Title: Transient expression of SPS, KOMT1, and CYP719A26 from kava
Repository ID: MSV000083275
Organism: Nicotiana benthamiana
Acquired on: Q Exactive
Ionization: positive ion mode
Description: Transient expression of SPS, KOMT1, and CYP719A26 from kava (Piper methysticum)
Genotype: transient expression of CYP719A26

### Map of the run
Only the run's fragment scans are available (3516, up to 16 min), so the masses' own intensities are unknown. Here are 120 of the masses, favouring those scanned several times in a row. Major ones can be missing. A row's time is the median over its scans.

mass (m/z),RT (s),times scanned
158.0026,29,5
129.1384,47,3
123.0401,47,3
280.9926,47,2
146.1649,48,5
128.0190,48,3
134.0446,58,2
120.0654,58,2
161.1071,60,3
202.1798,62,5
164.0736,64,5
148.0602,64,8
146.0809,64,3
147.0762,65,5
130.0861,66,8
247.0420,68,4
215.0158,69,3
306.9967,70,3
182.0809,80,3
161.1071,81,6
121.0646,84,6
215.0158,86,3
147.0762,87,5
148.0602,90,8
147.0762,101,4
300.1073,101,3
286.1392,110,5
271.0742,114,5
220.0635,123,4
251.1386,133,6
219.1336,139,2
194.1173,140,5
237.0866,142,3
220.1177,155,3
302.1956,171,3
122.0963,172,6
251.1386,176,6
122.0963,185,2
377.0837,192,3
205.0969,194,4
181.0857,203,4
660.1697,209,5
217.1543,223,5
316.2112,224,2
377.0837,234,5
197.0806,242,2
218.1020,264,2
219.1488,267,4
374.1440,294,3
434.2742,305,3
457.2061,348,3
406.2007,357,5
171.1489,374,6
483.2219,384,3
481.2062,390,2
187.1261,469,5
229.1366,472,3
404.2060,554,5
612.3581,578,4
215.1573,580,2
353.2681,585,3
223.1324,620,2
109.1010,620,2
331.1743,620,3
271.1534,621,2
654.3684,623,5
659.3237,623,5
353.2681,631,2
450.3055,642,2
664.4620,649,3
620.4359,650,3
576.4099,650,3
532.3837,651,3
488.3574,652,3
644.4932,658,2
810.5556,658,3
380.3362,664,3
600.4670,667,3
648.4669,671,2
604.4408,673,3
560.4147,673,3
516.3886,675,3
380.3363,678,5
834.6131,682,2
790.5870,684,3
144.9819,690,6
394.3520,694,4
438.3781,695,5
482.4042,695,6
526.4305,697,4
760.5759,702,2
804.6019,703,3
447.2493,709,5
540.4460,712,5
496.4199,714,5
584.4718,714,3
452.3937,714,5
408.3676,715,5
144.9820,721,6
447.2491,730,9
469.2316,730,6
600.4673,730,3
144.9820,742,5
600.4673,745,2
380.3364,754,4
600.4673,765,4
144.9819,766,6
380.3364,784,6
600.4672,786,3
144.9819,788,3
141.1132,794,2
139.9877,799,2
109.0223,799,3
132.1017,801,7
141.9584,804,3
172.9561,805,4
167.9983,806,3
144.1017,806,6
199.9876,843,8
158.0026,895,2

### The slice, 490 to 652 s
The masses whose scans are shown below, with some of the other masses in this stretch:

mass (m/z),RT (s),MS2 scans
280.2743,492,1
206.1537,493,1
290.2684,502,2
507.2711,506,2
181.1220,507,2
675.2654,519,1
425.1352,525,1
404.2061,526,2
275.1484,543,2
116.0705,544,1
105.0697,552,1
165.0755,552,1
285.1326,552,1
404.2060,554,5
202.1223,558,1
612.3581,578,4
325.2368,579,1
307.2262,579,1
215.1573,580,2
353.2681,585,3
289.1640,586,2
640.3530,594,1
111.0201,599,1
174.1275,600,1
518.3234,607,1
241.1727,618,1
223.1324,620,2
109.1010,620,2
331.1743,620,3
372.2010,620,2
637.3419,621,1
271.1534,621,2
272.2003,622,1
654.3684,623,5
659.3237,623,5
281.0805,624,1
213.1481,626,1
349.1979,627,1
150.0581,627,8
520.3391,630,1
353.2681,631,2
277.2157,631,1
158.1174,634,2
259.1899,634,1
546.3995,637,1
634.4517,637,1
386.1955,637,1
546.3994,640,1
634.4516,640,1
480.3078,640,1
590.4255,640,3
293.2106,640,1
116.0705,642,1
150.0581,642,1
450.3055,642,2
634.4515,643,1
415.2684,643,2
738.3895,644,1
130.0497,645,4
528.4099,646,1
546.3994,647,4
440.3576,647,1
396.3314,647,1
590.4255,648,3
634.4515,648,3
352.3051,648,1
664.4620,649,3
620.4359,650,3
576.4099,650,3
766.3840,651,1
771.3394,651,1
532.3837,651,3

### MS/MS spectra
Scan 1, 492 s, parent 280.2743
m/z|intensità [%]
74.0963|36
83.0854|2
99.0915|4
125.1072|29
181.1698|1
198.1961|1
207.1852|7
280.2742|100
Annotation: C17H34N3+; most likely C17H33N3 as [M+H]+. No structure assigned.
Candidates for C17H33N3 [M+H]+, with the chance of each:
  2,3-dicyclohexyl-1,1-diethylguanidine, CCN(CC)C(=NC1CCCCC1)NC1CCCCC1 (34%)
  something else (66%)
Peaks:
  m/z 280.2742 C17H34N3+ precursor
  m/z 207.1852 C13H23N2+ (C4H11N lost)
  m/z 125.1072 C7H13N2+ (C10H21N lost)
  m/z 99.0915 C5H11N2+ (C12H23N lost)
  m/z 83.0854 C6H11+ (C11H23N3 lost)
  m/z 74.0963 C4H12N+

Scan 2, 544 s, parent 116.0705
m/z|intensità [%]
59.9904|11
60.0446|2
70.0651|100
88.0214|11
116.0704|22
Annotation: [M+H]+ of C5H9NO2; probably Proline, O=C(O)C1CCCN1 or a near isomer.
Candidates for C5H9NO2 [M+H]+, with the chance of each:
  Proline, O=C(O)C1CCCN1 (42%)
  something else (58%)
Peaks:
  m/z 116.0704 C5H10NO2+ precursor
  m/z 70.0651 C4H8N+ (CH2O2 lost)

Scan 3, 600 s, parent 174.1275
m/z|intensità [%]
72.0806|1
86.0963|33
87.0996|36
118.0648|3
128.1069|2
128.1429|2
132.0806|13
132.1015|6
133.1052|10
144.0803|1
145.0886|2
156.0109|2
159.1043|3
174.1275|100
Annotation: The ion is C12H16N+.

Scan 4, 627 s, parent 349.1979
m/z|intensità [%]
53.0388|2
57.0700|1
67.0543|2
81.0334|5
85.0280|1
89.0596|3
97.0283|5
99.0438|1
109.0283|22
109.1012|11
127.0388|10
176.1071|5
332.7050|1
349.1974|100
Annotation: Small ions: 127.0388 C6H7O3+, 109.1012 C8H13+, 109.0283 C6H5O2+, 99.0438 C5H7O2+, 97.0283 C5H5O2+, 89.0596 C4H9O2+, 81.0334 C5H5O+, 67.0543 C5H7+, 53.0388 C4H5+.

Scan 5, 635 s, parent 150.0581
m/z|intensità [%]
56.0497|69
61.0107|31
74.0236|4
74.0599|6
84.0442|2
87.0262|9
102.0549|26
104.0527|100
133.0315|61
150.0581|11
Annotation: Level 2: Methionine | C5H11NO2S | [M+H]+ | CSCCC(N)C(=O)O Stereochemistry is not determined.
Peaks:
  m/z 150.0581 C5H12NO2S+ precursor
  m/z 133.0315 C5H9O2S+ (NH3 lost)
  m/z 104.0527 C4H10NS+ (CH2O2 lost)
  m/z 102.0549 C4H8NO2+ (CH4S lost)
  m/z 87.0262 C4H7S+ (CH5NO2 lost)
  m/z 84.0442 C4H6NO+
  m/z 74.0599 C3H8NO+ (C2H4OS lost)
  m/z 74.0236 C2H4NO2+ (C3H8S lost)
  m/z 61.0107 C2H5S+ (C3H7NO2 lost)
  m/z 56.0497 C3H6N+ (C2H6O2S lost)

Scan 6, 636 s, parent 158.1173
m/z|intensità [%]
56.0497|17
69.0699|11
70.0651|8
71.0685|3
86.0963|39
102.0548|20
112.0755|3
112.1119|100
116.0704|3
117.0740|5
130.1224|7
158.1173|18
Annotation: C8H16NO2+; most likely C8H15NO2 as [M+H]+. No structure assigned.
Candidates for C8H15NO2 [M+H]+, with the chance of each:
  2-(ethenylamino)-4-methylpentanoic acid, C=CNC(CC(C)C)C(=O)O (6%)
  2-methyl-4-(2-methylpropyl)-1,3-oxazolidin-5-one, CC(C)CC1NC(C)OC1=O (4%)
  something else (90%)
Peaks:
  m/z 158.1173 C8H16NO2+ precursor
  m/z 130.1224 C7H16NO+ (CO lost)
  m/z 112.1119 C7H14N+ (CH2O2 lost)
  m/z 102.0548 C4H8NO2+ (C4H8 lost)
  m/z 86.0963 C5H12N+ (C3H4O2 lost)
  m/z 70.0651 C4H8N+ (C4H8O2 lost)
  m/z 69.0699 C5H9+ (C3H7NO2 lost)
  m/z 56.0497 C3H6N+ (C5H10O2 lost)

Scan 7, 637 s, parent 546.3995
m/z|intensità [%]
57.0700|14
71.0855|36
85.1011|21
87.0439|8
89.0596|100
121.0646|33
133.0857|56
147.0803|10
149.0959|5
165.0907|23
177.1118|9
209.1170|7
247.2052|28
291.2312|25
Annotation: C29H56NO8+; most likely C29H52O8 as [M+NH4]+. No structure assigned.
Candidates for C29H52O8 [M+NH4]+, with the chance of each:
  CCCCCCCCCc1ccc(OCCOCCOCCOCCOCCOCCOCCO)cc1 (49%)
  CCCCCCC(C)(C)c1ccc(OCCOCCOCCOCCOCCOCCOCCO)cc1 (6%)
  CCC(C)CCC(CC)c1ccc(OCCOCCOCCOCCOCCOCCOCCO)cc1 (5%)
  CC(C)CCCCCCc1ccc(OCCOCCOCCOCCOCCOCCOCCO)cc1 (3%)
  something else (37%)
Peaks:
  m/z 291.2312 C19H31O2+
  m/z 247.2052 C17H27O+
  m/z 209.1170 C12H17O3+
  m/z 165.0907 C10H13O2+
  m/z 149.0959 C10H13O+
  m/z 147.0803 C10H11O+
  m/z 121.0646 C8H9O+
  m/z 87.0439 C4H7O2+
  m/z 85.1011 C6H13+
  m/z 71.0855 C5H11+
  m/z 57.0700 C4H9+

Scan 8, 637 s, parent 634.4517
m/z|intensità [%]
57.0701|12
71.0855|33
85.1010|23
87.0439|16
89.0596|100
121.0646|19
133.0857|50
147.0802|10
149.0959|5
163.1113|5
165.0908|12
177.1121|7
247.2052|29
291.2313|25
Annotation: Level 2: Nonoxynol-9 | C33H60O10 | [M+NH4]+ | CCCCCCCCCc1ccc(OCCOCCOCCOCCOCCOCCOCCOCCOCCO)cc1.
Peaks:
  m/z 291.2313 C19H31O2+ from *CCOCCOc1ccc(CCCCCCCCC)cc1
  m/z 247.2052 C17H27O+ from *CCOc1ccc(CCCCCCCCC)cc1
  m/z 177.1121 C8H17O4+ from *CCOCCOCCOCCO
  m/z 165.0908 C10H13O2+
  m/z 163.1113 C11H15O+
  m/z 149.0959 C10H13O+
  m/z 147.0802 C10H11O+
  m/z 133.0857 C6H13O3+ from *CCOCCOCCO
  m/z 121.0646 C8H9O+
  m/z 89.0596 C4H9O2+ from *CCOCCO
  m/z 87.0439 C4H7O2+
  m/z 85.1010 C6H13+ from *CCCCCC
  m/z 71.0855 C5H11+ from *CCCCC
  m/z 57.0701 C4H9+ from *CCCC

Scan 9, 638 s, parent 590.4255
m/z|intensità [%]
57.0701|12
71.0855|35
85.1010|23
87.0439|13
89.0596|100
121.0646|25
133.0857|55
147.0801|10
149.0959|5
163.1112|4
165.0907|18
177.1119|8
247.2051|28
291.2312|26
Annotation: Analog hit: Nonoxynol-9 | CCCCCCCCCc1ccc(OCCOCCOCCOCCOCCOCCOCCOCCOCCO)cc1 | [M+NH4]+ | delta -44.0262 | -C2H4O. Ion C31H60NO9+, neutral C31H56O9.
Peaks:
  m/z 291.2312 C19H31O2+
  m/z 247.2051 C17H27O+
  m/z 165.0907 C10H13O2+
  m/z 163.1112 C11H15O+
  m/z 149.0959 C10H13O+
  m/z 147.0801 C10H11O+
  m/z 121.0646 C8H9O+
  m/z 87.0439 C4H7O2+
  m/z 85.1010 C6H13+
  m/z 71.0855 C5H11+
  m/z 57.0701 C4H9+

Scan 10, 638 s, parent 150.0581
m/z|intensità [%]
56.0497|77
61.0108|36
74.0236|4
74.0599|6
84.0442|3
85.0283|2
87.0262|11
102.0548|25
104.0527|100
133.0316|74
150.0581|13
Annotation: Level 2: Methionine | C5H11NO2S | [M+H]+ | CSCCC(N)C(=O)O No standard was run, so an isomer is possible.
Peaks:
  m/z 150.0581 C5H12NO2S+ precursor
  m/z 133.0316 C5H9O2S+ (NH3 lost)
  m/z 104.0527 C4H10NS+ (CH2O2 lost)
  m/z 102.0548 C4H8NO2+ (CH4S lost)
  m/z 87.0262 C4H7S+ (CH5NO2 lost)
  m/z 85.0283 C4H5O2+
  m/z 84.0442 C4H6NO+
  m/z 74.0599 C3H8NO+ (C2H4OS lost)
  m/z 74.0236 C2H4NO2+ (C3H8S lost)
  m/z 61.0108 C2H5S+ (C3H7NO2 lost)
  m/z 56.0497 C3H6N+ (C2H6O2S lost)

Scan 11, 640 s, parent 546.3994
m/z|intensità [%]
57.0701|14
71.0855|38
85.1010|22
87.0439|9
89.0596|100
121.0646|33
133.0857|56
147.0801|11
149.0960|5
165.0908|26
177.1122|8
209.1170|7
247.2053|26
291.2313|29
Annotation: C29H56NO8+; most likely C29H52O8 as [M+NH4]+. No structure assigned. Likely class: Phenol ethers.
Candidates for C29H52O8 [M+NH4]+, with the chance of each:
  CCCCCCCCCc1ccc(OCCOCCOCCOCCOCCOCCOCCO)cc1 (49%)
  CCCCCCC(C)(C)c1ccc(OCCOCCOCCOCCOCCOCCOCCO)cc1 (6%)
  CCC(C)CCC(CC)c1ccc(OCCOCCOCCOCCOCCOCCOCCO)cc1 (5%)
  CC(C)CCCCCCc1ccc(OCCOCCOCCOCCOCCOCCOCCO)cc1 (3%)
  something else (37%)
Peaks:
  m/z 291.2313 C19H31O2+
  m/z 247.2053 C17H27O+
  m/z 209.1170 C12H17O3+
  m/z 165.0908 C10H13O2+
  m/z 149.0960 C10H13O+
  m/z 147.0801 C10H11O+
  m/z 121.0646 C8H9O+
  m/z 87.0439 C4H7O2+
  m/z 85.1010 C6H13+
  m/z 71.0855 C5H11+
  m/z 57.0701 C4H9+

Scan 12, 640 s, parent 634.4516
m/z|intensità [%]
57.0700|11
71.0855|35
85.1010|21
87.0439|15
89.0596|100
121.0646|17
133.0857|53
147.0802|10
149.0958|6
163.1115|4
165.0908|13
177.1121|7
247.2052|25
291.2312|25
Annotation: Putatively Nonoxynol-9 (C33H60O10, [M+NH4]+): C(CO)OCCOCCOCCOCCOCCOCCOCCOCCOc1ccc(CCCCCCCCC)cc1.
Peaks:
  m/z 291.2312 C19H31O2+ from *CCOCCOc1ccc(CCCCCCCCC)cc1
  m/z 247.2052 C17H27O+ from *CCOc1ccc(CCCCCCCCC)cc1
  m/z 177.1121 C8H17O4+ from *CCOCCOCCOCCO
  m/z 165.0908 C10H13O2+
  m/z 163.1115 C11H15O+
  m/z 149.0958 C10H13O+
  m/z 147.0802 C10H11O+
  m/z 133.0857 C6H13O3+ from *CCOCCOCCO
  m/z 121.0646 C8H9O+
  m/z 89.0596 C4H9O2+ from *CCOCCO
  m/z 87.0439 C4H7O2+
  m/z 85.1010 C6H13+ from *CCCCCC
  m/z 71.0855 C5H11+ from *CCCCC
  m/z 57.0700 C4H9+ from *CCCC

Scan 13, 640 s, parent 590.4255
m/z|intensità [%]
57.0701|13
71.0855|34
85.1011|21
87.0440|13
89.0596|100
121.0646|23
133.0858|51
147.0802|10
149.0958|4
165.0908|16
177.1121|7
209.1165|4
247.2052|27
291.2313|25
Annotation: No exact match. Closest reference: Nonoxynol-9, CCCCCCCCCc1ccc(OCCOCCOCCOCCOCCOCCOCCOCCOCCO)cc1 ([M+NH4]+ 634.4525), shifted by -44.0262 (-C2H4O). Formula C31H56O9, [M+NH4]+.
Peaks:
  m/z 291.2313 C19H31O2+
  m/z 247.2052 C17H27O+
  m/z 209.1165 C12H17O3+
  m/z 165.0908 C10H13O2+
  m/z 149.0958 C10H13O+
  m/z 147.0802 C10H11O+
  m/z 121.0646 C8H9O+
  m/z 87.0440 C4H7O2+
  m/z 85.1011 C6H13+
  m/z 71.0855 C5H11+
  m/z 57.0701 C4H9+

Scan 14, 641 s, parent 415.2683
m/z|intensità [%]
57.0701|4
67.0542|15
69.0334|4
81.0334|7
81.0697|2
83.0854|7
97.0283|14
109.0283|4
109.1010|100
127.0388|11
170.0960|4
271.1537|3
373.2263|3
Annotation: The ion is C22H39O7+.
Peaks:
  m/z 127.0388 C6H7O3+
  m/z 109.1010 C8H13+
  m/z 97.0283 C5H5O2+
  m/z 83.0854 C6H11+
  m/z 81.0334 C5H5O+
  m/z 69.0334 C4H5O+
  m/z 67.0542 C5H7+
  m/z 57.0701 C4H9+

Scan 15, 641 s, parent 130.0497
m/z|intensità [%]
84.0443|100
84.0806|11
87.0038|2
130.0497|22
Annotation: C5H8NO3+; most likely C5H7NO3 as [M+H]+. No structure assigned.
Candidates for C5H7NO3 [M+H]+, with the chance of each:
  Pyroglutamic acid, O=C1CCC(C(=O)O)N1 (27%)
  something else (73%)
Peaks:
  m/z 130.0497 C5H8NO3+ precursor
  m/z 84.0443 C4H6NO+ (CH2O2 lost)

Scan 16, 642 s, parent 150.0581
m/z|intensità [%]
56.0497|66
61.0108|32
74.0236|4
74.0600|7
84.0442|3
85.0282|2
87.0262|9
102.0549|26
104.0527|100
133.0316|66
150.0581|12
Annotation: C5H11NO2S, seen as [M+H]+. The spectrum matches Methionine, CSCCC(N)C(=O)O (MSI level 2).
Peaks:
  m/z 150.0581 C5H12NO2S+ precursor
  m/z 133.0316 C5H9O2S+ (NH3 lost)
  m/z 104.0527 C4H10NS+ (CH2O2 lost)
  m/z 102.0549 C4H8NO2+ (CH4S lost)
  m/z 87.0262 C4H7S+ (CH5NO2 lost)
  m/z 85.0282 C4H5O2+
  m/z 84.0442 C4H6NO+
  m/z 74.0600 C3H8NO+ (C2H4OS lost)
  m/z 74.0236 C2H4NO2+ (C3H8S lost)
  m/z 61.0108 C2H5S+ (C3H7NO2 lost)
  m/z 56.0497 C3H6N+ (C2H6O2S lost)

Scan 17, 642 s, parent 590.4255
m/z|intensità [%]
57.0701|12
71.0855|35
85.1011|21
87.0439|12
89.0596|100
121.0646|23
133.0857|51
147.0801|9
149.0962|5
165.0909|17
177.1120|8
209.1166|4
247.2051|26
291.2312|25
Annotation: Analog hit: Nonoxynol-9 | CCCCCCCCCc1ccc(OCCOCCOCCOCCOCCOCCOCCOCCOCCO)cc1 | [M+NH4]+ | delta -44.0262 | -C2H4O. That gives C31H56O9 ([M+NH4]+).
Peaks:
  m/z 291.2312 C19H31O2+
  m/z 247.2051 C17H27O+
  m/z 209.1166 C12H17O3+
  m/z 165.0909 C10H13O2+
  m/z 149.0962 C10H13O+
  m/z 147.0801 C10H11O+
  m/z 121.0646 C8H9O+
  m/z 87.0439 C4H7O2+
  m/z 85.1011 C6H13+
  m/z 71.0855 C5H11+
  m/z 57.0701 C4H9+

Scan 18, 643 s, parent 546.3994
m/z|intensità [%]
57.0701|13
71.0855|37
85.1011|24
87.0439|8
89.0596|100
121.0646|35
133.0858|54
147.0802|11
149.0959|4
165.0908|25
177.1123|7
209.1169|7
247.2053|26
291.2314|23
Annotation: C29H56NO8+; most likely C29H52O8 as [M+NH4]+. No structure assigned. Likely class: Phenol ethers.
Candidates for C29H52O8 [M+NH4]+, with the chance of each:
  CCCCCCCCCc1ccc(OCCOCCOCCOCCOCCOCCOCCO)cc1 (49%)
  CCCCCCC(C)(C)c1ccc(OCCOCCOCCOCCOCCOCCOCCO)cc1 (6%)
  CCC(C)CCC(CC)c1ccc(OCCOCCOCCOCCOCCOCCOCCO)cc1 (5%)
  CC(C)CCCCCCc1ccc(OCCOCCOCCOCCOCCOCCOCCO)cc1 (3%)
  something else (37%)
Peaks:
  m/z 291.2314 C19H31O2+
  m/z 247.2053 C17H27O+
  m/z 209.1169 C12H17O3+
  m/z 165.0908 C10H13O2+
  m/z 149.0959 C10H13O+
  m/z 147.0802 C10H11O+
  m/z 121.0646 C8H9O+
  m/z 87.0439 C4H7O2+
  m/z 85.1011 C6H13+
  m/z 71.0855 C5H11+
  m/z 57.0701 C4H9+

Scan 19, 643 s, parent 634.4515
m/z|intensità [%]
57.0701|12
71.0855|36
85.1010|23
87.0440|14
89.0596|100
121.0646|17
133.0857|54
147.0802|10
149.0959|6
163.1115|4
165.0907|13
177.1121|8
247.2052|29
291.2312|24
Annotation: Neutral formula C33H60O10 ([M+NH4]+); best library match Nonoxynol-9, SMILES c1(OCCOCCOCCOCCOCCOCCOCCOCCOCCO)ccc(CCCCCCCCC)cc1.
Peaks:
  m/z 291.2312 C19H31O2+ from *CCOCCOc1ccc(CCCCCCCCC)cc1
  m/z 247.2052 C17H27O+ from *CCOc1ccc(CCCCCCCCC)cc1
  m/z 177.1121 C8H17O4+ from *CCOCCOCCOCCO
  m/z 165.0907 C10H13O2+
  m/z 163.1115 C11H15O+
  m/z 149.0959 C10H13O+
  m/z 147.0802 C10H11O+
  m/z 133.0857 C6H13O3+ from *CCOCCOCCO
  m/z 121.0646 C8H9O+
  m/z 89.0596 C4H9O2+ from *CCOCCO
  m/z 87.0440 C4H7O2+
  m/z 85.1010 C6H13+ from *CCCCCC
  m/z 71.0855 C5H11+ from *CCCCC
  m/z 57.0701 C4H9+ from *CCCC

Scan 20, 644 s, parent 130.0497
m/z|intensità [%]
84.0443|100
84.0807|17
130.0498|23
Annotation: C5H8NO3+; most likely C5H7NO3 as [M+H]+. No structure assigned.
Candidates for C5H7NO3 [M+H]+, with the chance of each:
  Pyroglutamic acid, O=C1CCC(C(=O)O)N1 (27%)
  something else (73%)
Peaks:
  m/z 130.0498 C5H8NO3+ precursor
  m/z 84.0443 C4H6NO+ (CH2O2 lost)

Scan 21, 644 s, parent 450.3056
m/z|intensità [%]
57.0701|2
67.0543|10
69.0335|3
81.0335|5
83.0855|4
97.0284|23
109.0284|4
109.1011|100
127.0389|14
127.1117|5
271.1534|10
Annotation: C22H44NO8+; most likely C22H40O8 as [M+NH4]+. No structure assigned.
Peaks:
  m/z 127.1117 C8H15O+
  m/z 127.0389 C6H7O3+
  m/z 109.1011 C8H13+
  m/z 97.0284 C5H5O2+
  m/z 83.0855 C6H11+
  m/z 81.0335 C5H5O+
  m/z 67.0543 C5H7+

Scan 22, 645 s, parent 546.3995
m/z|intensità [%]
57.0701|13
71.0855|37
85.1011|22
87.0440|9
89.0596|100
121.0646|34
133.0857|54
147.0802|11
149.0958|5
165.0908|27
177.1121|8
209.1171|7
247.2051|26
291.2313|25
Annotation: C29H56NO8+; most likely C29H52O8 as [M+NH4]+. No structure assigned.
Candidates for C29H52O8 [M+NH4]+, with the chance of each:
  CCCCCCCCCc1ccc(OCCOCCOCCOCCOCCOCCOCCO)cc1 (49%)
  CCCCCCC(C)(C)c1ccc(OCCOCCOCCOCCOCCOCCOCCO)cc1 (6%)
  CCC(C)CCC(CC)c1ccc(OCCOCCOCCOCCOCCOCCOCCO)cc1 (5%)
  CC(C)CCCCCCc1ccc(OCCOCCOCCOCCOCCOCCOCCO)cc1 (3%)
  something else (37%)
Peaks:
  m/z 291.2313 C19H31O2+
  m/z 247.2051 C17H27O+
  m/z 209.1171 C12H17O3+
  m/z 165.0908 C10H13O2+
  m/z 149.0958 C10H13O+
  m/z 147.0802 C10H11O+
  m/z 121.0646 C8H9O+
  m/z 87.0440 C4H7O2+
  m/z 85.1011 C6H13+
  m/z 71.0855 C5H11+
  m/z 57.0701 C4H9+

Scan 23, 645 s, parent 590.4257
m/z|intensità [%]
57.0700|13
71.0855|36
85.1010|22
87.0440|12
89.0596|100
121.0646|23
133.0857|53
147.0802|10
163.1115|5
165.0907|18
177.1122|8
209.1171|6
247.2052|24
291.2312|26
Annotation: C31H60NO9+; most likely C31H56O9 as [M+NH4]+. No structure assigned. Likely class: Phenol ethers.
Candidates for C31H56O9 [M+NH4]+, with the chance of each:
  CCCCCCCCCc1ccc(OCCOCCOCCOCCOCCOCCOCCOCCO)cc1 (42%)
  CCCCCCC(C)(C)c1ccc(OCCOCCOCCOCCOCCOCCOCCOCCO)cc1 (7%)
  CCC(C)CCC(CC)c1ccc(OCCOCCOCCOCCOCCOCCOCCOCCO)cc1 (3%)
  something else (48%)
Peaks:
  m/z 291.2312 C19H31O2+
  m/z 247.2052 C17H27O+
  m/z 209.1171 C12H17O3+
  m/z 165.0907 C10H13O2+
  m/z 163.1115 C11H15O+
  m/z 147.0802 C10H11O+
  m/z 121.0646 C8H9O+
  m/z 87.0440 C4H7O2+
  m/z 85.1010 C6H13+
  m/z 71.0855 C5H11+
  m/z 57.0700 C4H9+

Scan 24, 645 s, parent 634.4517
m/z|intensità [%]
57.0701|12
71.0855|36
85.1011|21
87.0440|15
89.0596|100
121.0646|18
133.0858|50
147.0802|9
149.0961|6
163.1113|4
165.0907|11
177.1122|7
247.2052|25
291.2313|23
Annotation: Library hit: Nonoxynol-9; C33H60O10; [M+NH4]+; CCCCCCCCCc1ccc(OCCOCCOCCOCCOCCOCCOCCOCCOCCO)cc1.
Peaks:
  m/z 291.2313 C19H31O2+ from *CCOCCOc1ccc(CCCCCCCCC)cc1
  m/z 247.2052 C17H27O+ from *CCOc1ccc(CCCCCCCCC)cc1
  m/z 177.1122 C8H17O4+ from *CCOCCOCCOCCO
  m/z 165.0907 C10H13O2+
  m/z 163.1113 C11H15O+
  m/z 149.0961 C10H13O+
  m/z 147.0802 C10H11O+
  m/z 133.0858 C6H13O3+ from *CCOCCOCCO
  m/z 121.0646 C8H9O+
  m/z 89.0596 C4H9O2+ from *CCOCCO
  m/z 87.0440 C4H7O2+
  m/z 85.1011 C6H13+ from *CCCCCC
  m/z 71.0855 C5H11+ from *CCCCC
  m/z 57.0701 C4H9+ from *CCCC

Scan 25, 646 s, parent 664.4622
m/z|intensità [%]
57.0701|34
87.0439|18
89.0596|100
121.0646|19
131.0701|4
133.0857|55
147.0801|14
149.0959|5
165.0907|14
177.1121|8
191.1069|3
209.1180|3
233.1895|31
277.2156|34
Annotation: Level 3: related to the [M+NH4]+ ion of Nonoxynol-9, CCCCCCCCCc1ccc(OCCOCCOCCOCCOCCOCCOCCOCCOCCO)cc1, with +CH2O (+30.0106 Da). Likely C34H62O11, observed as [M+NH4]+. The formula is firmer than the structure.
Peaks:
  m/z 277.2156 C18H29O2+
  m/z 191.1069 C12H15O2+
  m/z 177.1121 C8H17O4+
  m/z 165.0907 C10H13O2+
  m/z 149.0959 C10H13O+
  m/z 147.0801 C10H11O+
  m/z 133.0857 C6H13O3+
  m/z 131.0701 C6H11O3+
  m/z 121.0646 C8H9O+
  m/z 89.0596 C4H9O2+
  m/z 87.0439 C4H7O2+
  m/z 57.0701 C4H9+

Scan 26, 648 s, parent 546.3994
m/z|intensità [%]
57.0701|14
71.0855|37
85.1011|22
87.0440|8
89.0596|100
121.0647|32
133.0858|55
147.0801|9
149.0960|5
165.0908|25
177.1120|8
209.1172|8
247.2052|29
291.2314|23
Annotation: C29H56NO8+; most likely C29H52O8 as [M+NH4]+. No structure assigned. Likely class: Phenol ethers.
Candidates for C29H52O8 [M+NH4]+, with the chance of each:
  CCCCCCCCCc1ccc(OCCOCCOCCOCCOCCOCCOCCO)cc1 (49%)
  CCCCCCC(C)(C)c1ccc(OCCOCCOCCOCCOCCOCCOCCO)cc1 (6%)
  CCC(C)CCC(CC)c1ccc(OCCOCCOCCOCCOCCOCCOCCO)cc1 (5%)
  CC(C)CCCCCCc1ccc(OCCOCCOCCOCCOCCOCCOCCO)cc1 (3%)
  something else (37%)
Peaks:
  m/z 291.2314 C19H31O2+
  m/z 247.2052 C17H27O+
  m/z 209.1172 C12H17O3+
  m/z 165.0908 C10H13O2+
  m/z 149.0960 C10H13O+
  m/z 147.0801 C10H11O+
  m/z 121.0647 C8H9O+
  m/z 87.0440 C4H7O2+
  m/z 85.1011 C6H13+
  m/z 71.0855 C5H11+
  m/z 57.0701 C4H9+

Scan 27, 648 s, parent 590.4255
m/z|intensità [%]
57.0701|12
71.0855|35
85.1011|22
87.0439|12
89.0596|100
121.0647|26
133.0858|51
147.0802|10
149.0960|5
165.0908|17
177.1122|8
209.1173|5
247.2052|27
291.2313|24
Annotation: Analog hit: Nonoxynol-9 | CCCCCCCCCc1ccc(OCCOCCOCCOCCOCCOCCOCCOCCOCCO)cc1 | [M+NH4]+ | delta -44.0262 | -C2H4O. So [M+NH4]+ of C31H56O9.
Peaks:
  m/z 291.2313 C19H31O2+
  m/z 247.2052 C17H27O+
  m/z 209.1173 C12H17O3+
  m/z 165.0908 C10H13O2+
  m/z 149.0960 C10H13O+
  m/z 147.0802 C10H11O+
  m/z 121.0647 C8H9O+
  m/z 87.0439 C4H7O2+
  m/z 85.1011 C6H13+
  m/z 71.0855 C5H11+
  m/z 57.0701 C4H9+

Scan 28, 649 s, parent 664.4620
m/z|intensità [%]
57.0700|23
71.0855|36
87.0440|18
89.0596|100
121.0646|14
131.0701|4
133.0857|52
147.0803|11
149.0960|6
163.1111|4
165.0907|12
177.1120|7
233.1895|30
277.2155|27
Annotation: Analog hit: Nonoxynol-9 | CCCCCCCCCc1ccc(OCCOCCOCCOCCOCCOCCOCCOCCOCCO)cc1 | [M+NH4]+ | delta +30.0106 | +CH2O. That gives C34H62O11 ([M+NH4]+). The formula is firmer than the structure.
Peaks:
  m/z 277.2155 C18H29O2+
  m/z 177.1120 C8H17O4+
  m/z 165.0907 C10H13O2+
  m/z 163.1111 C11H15O+
  m/z 149.0960 C10H13O+
  m/z 147.0803 C10H11O+
  m/z 133.0857 C6H13O3+
  m/z 131.0701 C6H11O3+
  m/z 121.0646 C8H9O+
  m/z 89.0596 C4H9O2+
  m/z 87.0440 C4H7O2+
  m/z 71.0855 C5H11+
  m/z 57.0700 C4H9+

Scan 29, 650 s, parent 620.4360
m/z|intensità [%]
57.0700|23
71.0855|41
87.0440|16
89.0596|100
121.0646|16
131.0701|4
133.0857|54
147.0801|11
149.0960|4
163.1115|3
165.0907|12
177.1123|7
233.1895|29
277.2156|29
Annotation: Level 3: related to the [M+NH4]+ ion of Nonoxynol-9, CCCCCCCCCc1ccc(OCCOCCOCCOCCOCCOCCOCCOCCOCCO)cc1, with -CH2 (-14.0157 Da). That gives C32H58O10 ([M+NH4]+). Likely change: one CH2 fewer (demethylated form or lower homolog). The formula is firmer than the structure.
Peaks:
  m/z 277.2156 C18H29O2+
  m/z 233.1895 C16H25O+
  m/z 177.1123 C8H17O4+
  m/z 165.0907 C10H13O2+
  m/z 163.1115 C11H15O+
  m/z 149.0960 C10H13O+
  m/z 147.0801 C10H11O+
  m/z 133.0857 C6H13O3+
  m/z 131.0701 C6H11O3+
  m/z 121.0646 C8H9O+
  m/z 89.0596 C4H9O2+
  m/z 87.0440 C4H7O2+
  m/z 71.0855 C5H11+
  m/z 57.0700 C4H9+

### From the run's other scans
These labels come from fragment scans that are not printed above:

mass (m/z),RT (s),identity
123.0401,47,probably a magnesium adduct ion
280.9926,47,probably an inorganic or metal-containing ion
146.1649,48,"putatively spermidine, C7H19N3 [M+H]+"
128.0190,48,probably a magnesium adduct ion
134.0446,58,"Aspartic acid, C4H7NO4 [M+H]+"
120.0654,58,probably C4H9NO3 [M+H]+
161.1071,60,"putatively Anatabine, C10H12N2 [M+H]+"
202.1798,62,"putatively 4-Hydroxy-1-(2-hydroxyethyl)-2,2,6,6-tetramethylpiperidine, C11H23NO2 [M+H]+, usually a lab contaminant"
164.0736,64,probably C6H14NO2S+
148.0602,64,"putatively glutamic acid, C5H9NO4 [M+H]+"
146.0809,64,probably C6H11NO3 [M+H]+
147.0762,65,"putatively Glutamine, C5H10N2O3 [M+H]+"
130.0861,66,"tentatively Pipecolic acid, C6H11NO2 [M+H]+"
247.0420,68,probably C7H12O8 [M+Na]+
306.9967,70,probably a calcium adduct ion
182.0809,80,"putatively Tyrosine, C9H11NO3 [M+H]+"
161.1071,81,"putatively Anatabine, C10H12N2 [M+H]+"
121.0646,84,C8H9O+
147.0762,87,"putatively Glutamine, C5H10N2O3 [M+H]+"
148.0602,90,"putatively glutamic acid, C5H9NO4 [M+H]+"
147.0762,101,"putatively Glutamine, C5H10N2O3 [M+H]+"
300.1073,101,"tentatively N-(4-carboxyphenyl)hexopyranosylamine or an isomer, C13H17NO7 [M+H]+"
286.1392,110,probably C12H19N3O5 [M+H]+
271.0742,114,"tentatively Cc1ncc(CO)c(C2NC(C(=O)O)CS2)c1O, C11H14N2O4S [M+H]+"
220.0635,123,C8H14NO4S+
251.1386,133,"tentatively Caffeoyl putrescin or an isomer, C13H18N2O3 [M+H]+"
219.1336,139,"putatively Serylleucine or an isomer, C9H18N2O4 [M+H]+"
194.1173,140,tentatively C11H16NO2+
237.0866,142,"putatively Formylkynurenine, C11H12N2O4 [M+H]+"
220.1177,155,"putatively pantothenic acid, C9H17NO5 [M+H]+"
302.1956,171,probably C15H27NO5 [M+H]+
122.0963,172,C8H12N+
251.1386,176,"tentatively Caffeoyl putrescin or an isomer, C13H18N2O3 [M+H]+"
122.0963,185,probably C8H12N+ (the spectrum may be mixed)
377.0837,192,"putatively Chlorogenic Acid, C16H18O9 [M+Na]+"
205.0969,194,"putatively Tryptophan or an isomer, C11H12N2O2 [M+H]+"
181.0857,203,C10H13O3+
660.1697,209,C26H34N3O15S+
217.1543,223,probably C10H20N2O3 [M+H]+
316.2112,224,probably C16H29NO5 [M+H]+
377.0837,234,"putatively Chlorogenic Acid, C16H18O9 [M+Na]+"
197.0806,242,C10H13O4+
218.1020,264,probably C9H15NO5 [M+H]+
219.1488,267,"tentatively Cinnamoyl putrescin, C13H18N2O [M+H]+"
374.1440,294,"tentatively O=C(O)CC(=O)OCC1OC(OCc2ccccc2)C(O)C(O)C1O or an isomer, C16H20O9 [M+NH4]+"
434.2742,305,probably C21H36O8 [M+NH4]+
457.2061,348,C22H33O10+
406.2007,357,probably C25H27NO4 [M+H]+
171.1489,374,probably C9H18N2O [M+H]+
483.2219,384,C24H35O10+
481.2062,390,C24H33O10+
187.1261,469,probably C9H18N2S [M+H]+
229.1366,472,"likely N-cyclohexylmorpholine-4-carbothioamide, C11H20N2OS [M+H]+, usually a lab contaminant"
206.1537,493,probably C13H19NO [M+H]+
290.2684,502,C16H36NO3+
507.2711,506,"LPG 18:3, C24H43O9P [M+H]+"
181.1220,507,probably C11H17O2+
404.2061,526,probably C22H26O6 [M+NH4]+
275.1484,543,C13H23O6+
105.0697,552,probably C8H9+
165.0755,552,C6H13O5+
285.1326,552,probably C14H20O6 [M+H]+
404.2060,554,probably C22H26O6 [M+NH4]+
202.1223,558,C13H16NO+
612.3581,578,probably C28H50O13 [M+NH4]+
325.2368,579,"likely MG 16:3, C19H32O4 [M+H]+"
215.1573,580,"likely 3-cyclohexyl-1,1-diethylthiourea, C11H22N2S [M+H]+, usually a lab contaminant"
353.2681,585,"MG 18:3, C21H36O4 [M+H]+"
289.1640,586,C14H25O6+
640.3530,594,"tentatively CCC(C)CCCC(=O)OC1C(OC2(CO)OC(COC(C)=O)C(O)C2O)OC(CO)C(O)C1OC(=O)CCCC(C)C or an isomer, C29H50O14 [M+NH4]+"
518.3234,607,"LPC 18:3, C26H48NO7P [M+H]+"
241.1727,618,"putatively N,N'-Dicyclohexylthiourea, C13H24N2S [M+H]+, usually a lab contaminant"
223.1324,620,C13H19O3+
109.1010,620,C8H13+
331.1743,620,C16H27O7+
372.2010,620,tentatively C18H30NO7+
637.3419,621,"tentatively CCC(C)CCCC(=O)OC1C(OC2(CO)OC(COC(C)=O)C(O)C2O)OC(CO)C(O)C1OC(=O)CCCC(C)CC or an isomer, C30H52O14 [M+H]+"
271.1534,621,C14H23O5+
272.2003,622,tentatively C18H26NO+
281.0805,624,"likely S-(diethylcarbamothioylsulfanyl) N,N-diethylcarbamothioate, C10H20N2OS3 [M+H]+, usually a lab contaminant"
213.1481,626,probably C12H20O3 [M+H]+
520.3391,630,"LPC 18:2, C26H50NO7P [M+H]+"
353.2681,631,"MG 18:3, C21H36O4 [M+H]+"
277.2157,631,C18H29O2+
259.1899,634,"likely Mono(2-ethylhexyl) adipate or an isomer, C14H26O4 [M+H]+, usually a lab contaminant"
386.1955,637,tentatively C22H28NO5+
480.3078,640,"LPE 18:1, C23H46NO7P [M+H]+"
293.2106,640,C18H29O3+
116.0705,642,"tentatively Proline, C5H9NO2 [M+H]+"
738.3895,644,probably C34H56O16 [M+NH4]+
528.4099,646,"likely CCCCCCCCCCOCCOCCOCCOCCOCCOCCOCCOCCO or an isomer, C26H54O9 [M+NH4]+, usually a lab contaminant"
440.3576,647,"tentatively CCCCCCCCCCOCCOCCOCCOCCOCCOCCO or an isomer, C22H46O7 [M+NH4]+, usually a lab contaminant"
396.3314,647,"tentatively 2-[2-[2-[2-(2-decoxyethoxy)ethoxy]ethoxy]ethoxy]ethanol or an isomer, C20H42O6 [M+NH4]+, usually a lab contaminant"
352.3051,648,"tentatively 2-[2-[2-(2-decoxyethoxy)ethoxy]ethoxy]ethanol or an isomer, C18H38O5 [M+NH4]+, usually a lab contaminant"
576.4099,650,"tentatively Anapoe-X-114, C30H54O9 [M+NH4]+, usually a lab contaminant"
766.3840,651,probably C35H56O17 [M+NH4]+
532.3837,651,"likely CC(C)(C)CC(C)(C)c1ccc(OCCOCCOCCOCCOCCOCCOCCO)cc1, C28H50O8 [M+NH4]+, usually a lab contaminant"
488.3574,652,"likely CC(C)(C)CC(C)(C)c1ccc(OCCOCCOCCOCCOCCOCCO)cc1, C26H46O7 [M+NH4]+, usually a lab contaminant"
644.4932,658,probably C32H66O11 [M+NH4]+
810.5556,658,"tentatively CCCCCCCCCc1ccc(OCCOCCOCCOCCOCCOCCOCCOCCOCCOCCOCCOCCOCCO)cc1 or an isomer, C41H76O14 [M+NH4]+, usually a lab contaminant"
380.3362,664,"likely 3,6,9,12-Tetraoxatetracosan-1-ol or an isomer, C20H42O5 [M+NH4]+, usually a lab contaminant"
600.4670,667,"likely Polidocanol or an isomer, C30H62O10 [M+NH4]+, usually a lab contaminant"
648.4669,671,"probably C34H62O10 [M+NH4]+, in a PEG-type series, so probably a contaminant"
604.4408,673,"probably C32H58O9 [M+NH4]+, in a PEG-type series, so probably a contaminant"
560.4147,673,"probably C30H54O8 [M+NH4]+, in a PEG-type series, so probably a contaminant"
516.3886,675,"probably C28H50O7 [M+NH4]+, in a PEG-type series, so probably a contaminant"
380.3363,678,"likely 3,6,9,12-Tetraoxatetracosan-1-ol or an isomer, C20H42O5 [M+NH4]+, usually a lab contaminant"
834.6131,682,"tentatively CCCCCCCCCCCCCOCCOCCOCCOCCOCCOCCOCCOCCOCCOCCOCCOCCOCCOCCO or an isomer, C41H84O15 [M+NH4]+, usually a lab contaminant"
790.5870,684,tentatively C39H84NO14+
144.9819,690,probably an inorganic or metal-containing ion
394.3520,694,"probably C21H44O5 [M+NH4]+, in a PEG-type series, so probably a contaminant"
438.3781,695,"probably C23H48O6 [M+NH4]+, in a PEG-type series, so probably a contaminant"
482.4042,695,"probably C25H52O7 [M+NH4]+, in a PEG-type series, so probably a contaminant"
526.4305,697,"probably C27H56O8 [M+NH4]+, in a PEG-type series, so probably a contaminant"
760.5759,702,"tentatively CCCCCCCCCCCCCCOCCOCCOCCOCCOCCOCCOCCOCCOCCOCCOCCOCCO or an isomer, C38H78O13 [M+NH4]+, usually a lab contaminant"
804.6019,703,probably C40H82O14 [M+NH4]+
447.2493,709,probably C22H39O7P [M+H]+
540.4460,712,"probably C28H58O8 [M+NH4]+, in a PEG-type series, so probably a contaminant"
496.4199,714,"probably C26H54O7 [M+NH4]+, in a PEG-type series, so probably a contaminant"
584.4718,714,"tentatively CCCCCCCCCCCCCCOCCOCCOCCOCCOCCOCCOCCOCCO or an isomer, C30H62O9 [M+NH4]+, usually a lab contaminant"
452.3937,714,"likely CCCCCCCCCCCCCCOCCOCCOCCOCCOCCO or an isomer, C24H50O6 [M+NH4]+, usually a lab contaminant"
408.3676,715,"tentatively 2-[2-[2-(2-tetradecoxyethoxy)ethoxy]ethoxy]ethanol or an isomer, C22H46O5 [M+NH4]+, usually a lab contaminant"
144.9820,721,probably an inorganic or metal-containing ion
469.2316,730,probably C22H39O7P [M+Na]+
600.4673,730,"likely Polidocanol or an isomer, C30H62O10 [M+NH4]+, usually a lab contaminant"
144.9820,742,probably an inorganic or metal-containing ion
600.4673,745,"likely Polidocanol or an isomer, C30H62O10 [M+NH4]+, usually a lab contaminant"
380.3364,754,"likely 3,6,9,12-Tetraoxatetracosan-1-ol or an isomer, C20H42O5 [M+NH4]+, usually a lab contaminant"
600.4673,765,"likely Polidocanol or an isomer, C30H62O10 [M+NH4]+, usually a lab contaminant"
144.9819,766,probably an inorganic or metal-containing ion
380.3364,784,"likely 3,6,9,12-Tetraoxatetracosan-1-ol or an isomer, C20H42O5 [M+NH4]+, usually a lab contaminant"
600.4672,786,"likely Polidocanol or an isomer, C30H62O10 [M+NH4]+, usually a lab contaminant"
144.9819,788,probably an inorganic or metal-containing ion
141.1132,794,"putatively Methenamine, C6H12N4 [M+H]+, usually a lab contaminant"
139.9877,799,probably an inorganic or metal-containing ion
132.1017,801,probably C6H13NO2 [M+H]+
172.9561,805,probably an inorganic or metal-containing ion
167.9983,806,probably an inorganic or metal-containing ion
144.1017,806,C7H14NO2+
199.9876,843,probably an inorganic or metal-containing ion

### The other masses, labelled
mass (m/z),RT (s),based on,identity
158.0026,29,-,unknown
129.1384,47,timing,probably [M+H-NH3]+ of the molecule that gives 146.1649 (putatively spermidine)
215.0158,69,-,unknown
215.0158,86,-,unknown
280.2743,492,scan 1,probably C17H33N3 [M+H]+
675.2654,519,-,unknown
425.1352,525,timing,probably [M+K]+ of the molecule that gives 404.2061 (C22H26O6)
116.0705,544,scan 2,"likely Proline or an isomer, C5H9NO2 [M+H]+"
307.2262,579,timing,probably [M+H-H2O]+ of the molecule that gives 325.2368 (likely MG 16:3)
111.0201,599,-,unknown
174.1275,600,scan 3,probably C12H16N+
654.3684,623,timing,probably [M+NH4]+ of the molecule that gives 637.3419 (C30H52O14)
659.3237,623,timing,probably [M+Na]+ of the molecule that gives 637.3419 (C30H52O14)
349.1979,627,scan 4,unknown
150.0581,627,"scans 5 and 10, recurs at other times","putatively Methionine, C5H11NO2S [M+H]+ (perhaps background, or a peak's tail)"
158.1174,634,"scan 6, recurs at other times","probably C8H15NO2 [M+H]+ (perhaps background, or a peak's tail)"
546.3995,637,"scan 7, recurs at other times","probably C29H52O8 [M+NH4]+ (perhaps background, or a peak's tail)"
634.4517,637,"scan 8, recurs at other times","putatively Nonoxynol-9, C33H60O10 [M+NH4]+, usually a lab contaminant (perhaps background, or a peak's tail)"
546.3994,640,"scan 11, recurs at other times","probably C29H52O8 [M+NH4]+ (perhaps background, or a peak's tail)"
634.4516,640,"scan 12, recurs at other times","putatively Nonoxynol-9, C33H60O10 [M+NH4]+, usually a lab contaminant (perhaps background, or a peak's tail)"
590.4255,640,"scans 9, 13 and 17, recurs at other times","probably C31H56O9 [M+NH4]+ (perhaps background, or a peak's tail)"
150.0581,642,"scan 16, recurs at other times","putatively Methionine, C5H11NO2S [M+H]+ (perhaps background, or a peak's tail)"
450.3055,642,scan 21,probably C22H40O8 [M+NH4]+
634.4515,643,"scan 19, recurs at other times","putatively Nonoxynol-9, C33H60O10 [M+NH4]+, usually a lab contaminant (perhaps background, or a peak's tail)"
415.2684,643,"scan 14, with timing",probably [M+H-H2O]+ of the molecule that gives 450.3055 (C22H40O8)
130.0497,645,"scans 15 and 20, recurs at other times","probably C5H7NO3 [M+H]+ (perhaps background, or a peak's tail)"
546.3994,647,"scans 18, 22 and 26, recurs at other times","probably C29H52O8 [M+NH4]+ (perhaps background, or a peak's tail)"
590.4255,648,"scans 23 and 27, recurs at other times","probably C31H56O9 [M+NH4]+ (perhaps background, or a peak's tail)"
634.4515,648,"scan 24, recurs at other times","putatively Nonoxynol-9, C33H60O10 [M+NH4]+, usually a lab contaminant (perhaps background, or a peak's tail)"
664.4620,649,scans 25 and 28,"probably C34H62O11 [M+NH4]+, in a PEG-type series, so probably a contaminant"
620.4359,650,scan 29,"probably C32H58O10 [M+NH4]+, in a PEG-type series, so probably a contaminant"
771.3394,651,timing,probably [M+Na]+ of the molecule that gives 766.3840 (C35H56O17)
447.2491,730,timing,probably [M+H]+ of the molecule that gives 469.2316 (C22H39O7P)
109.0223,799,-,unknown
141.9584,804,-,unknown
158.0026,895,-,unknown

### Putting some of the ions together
- At 48 s, 2 masses probably come from one molecule, putatively spermidine (C7H19N3): 146.1649 [M+H]+ and 129.1384 [M+H-NH3]+.
- At 526 s, 2 masses probably come from one molecule, C22H26O6: 404.2061 [M+NH4]+ and 425.1352 [M+K]+.
- At 579 s, 2 masses probably come from one molecule, likely MG 16:3 (C19H32O4): 325.2368 [M+H]+ and 307.2262 [M+H-H2O]+.
- At 621 s, 3 masses probably come from one molecule, tentatively CCC(C)CCCC(=O)OC1C(OC2(CO)OC(COC(C)=O)C(O)C2O)OC(CO)C(O)C1OC(=O)CCCC(C)CC or an isomer (C30H52O14): 637.3419 [M+H]+, 659.3237 [M+Na]+ and 654.3684 [M+NH4]+.
- At 642 s, 2 masses probably come from one molecule, C22H40O8: 450.3055 [M+NH4]+ and 415.2684 [M+H-H2O]+.
- At 651 s, 2 masses probably come from one molecule, C35H56O17: 766.3840 [M+NH4]+ and 771.3394 [M+Na]+.
- At 730 s, 2 masses probably come from one molecule, C22H39O7P: 469.2316 [M+Na]+ and 447.2491 [M+H]+.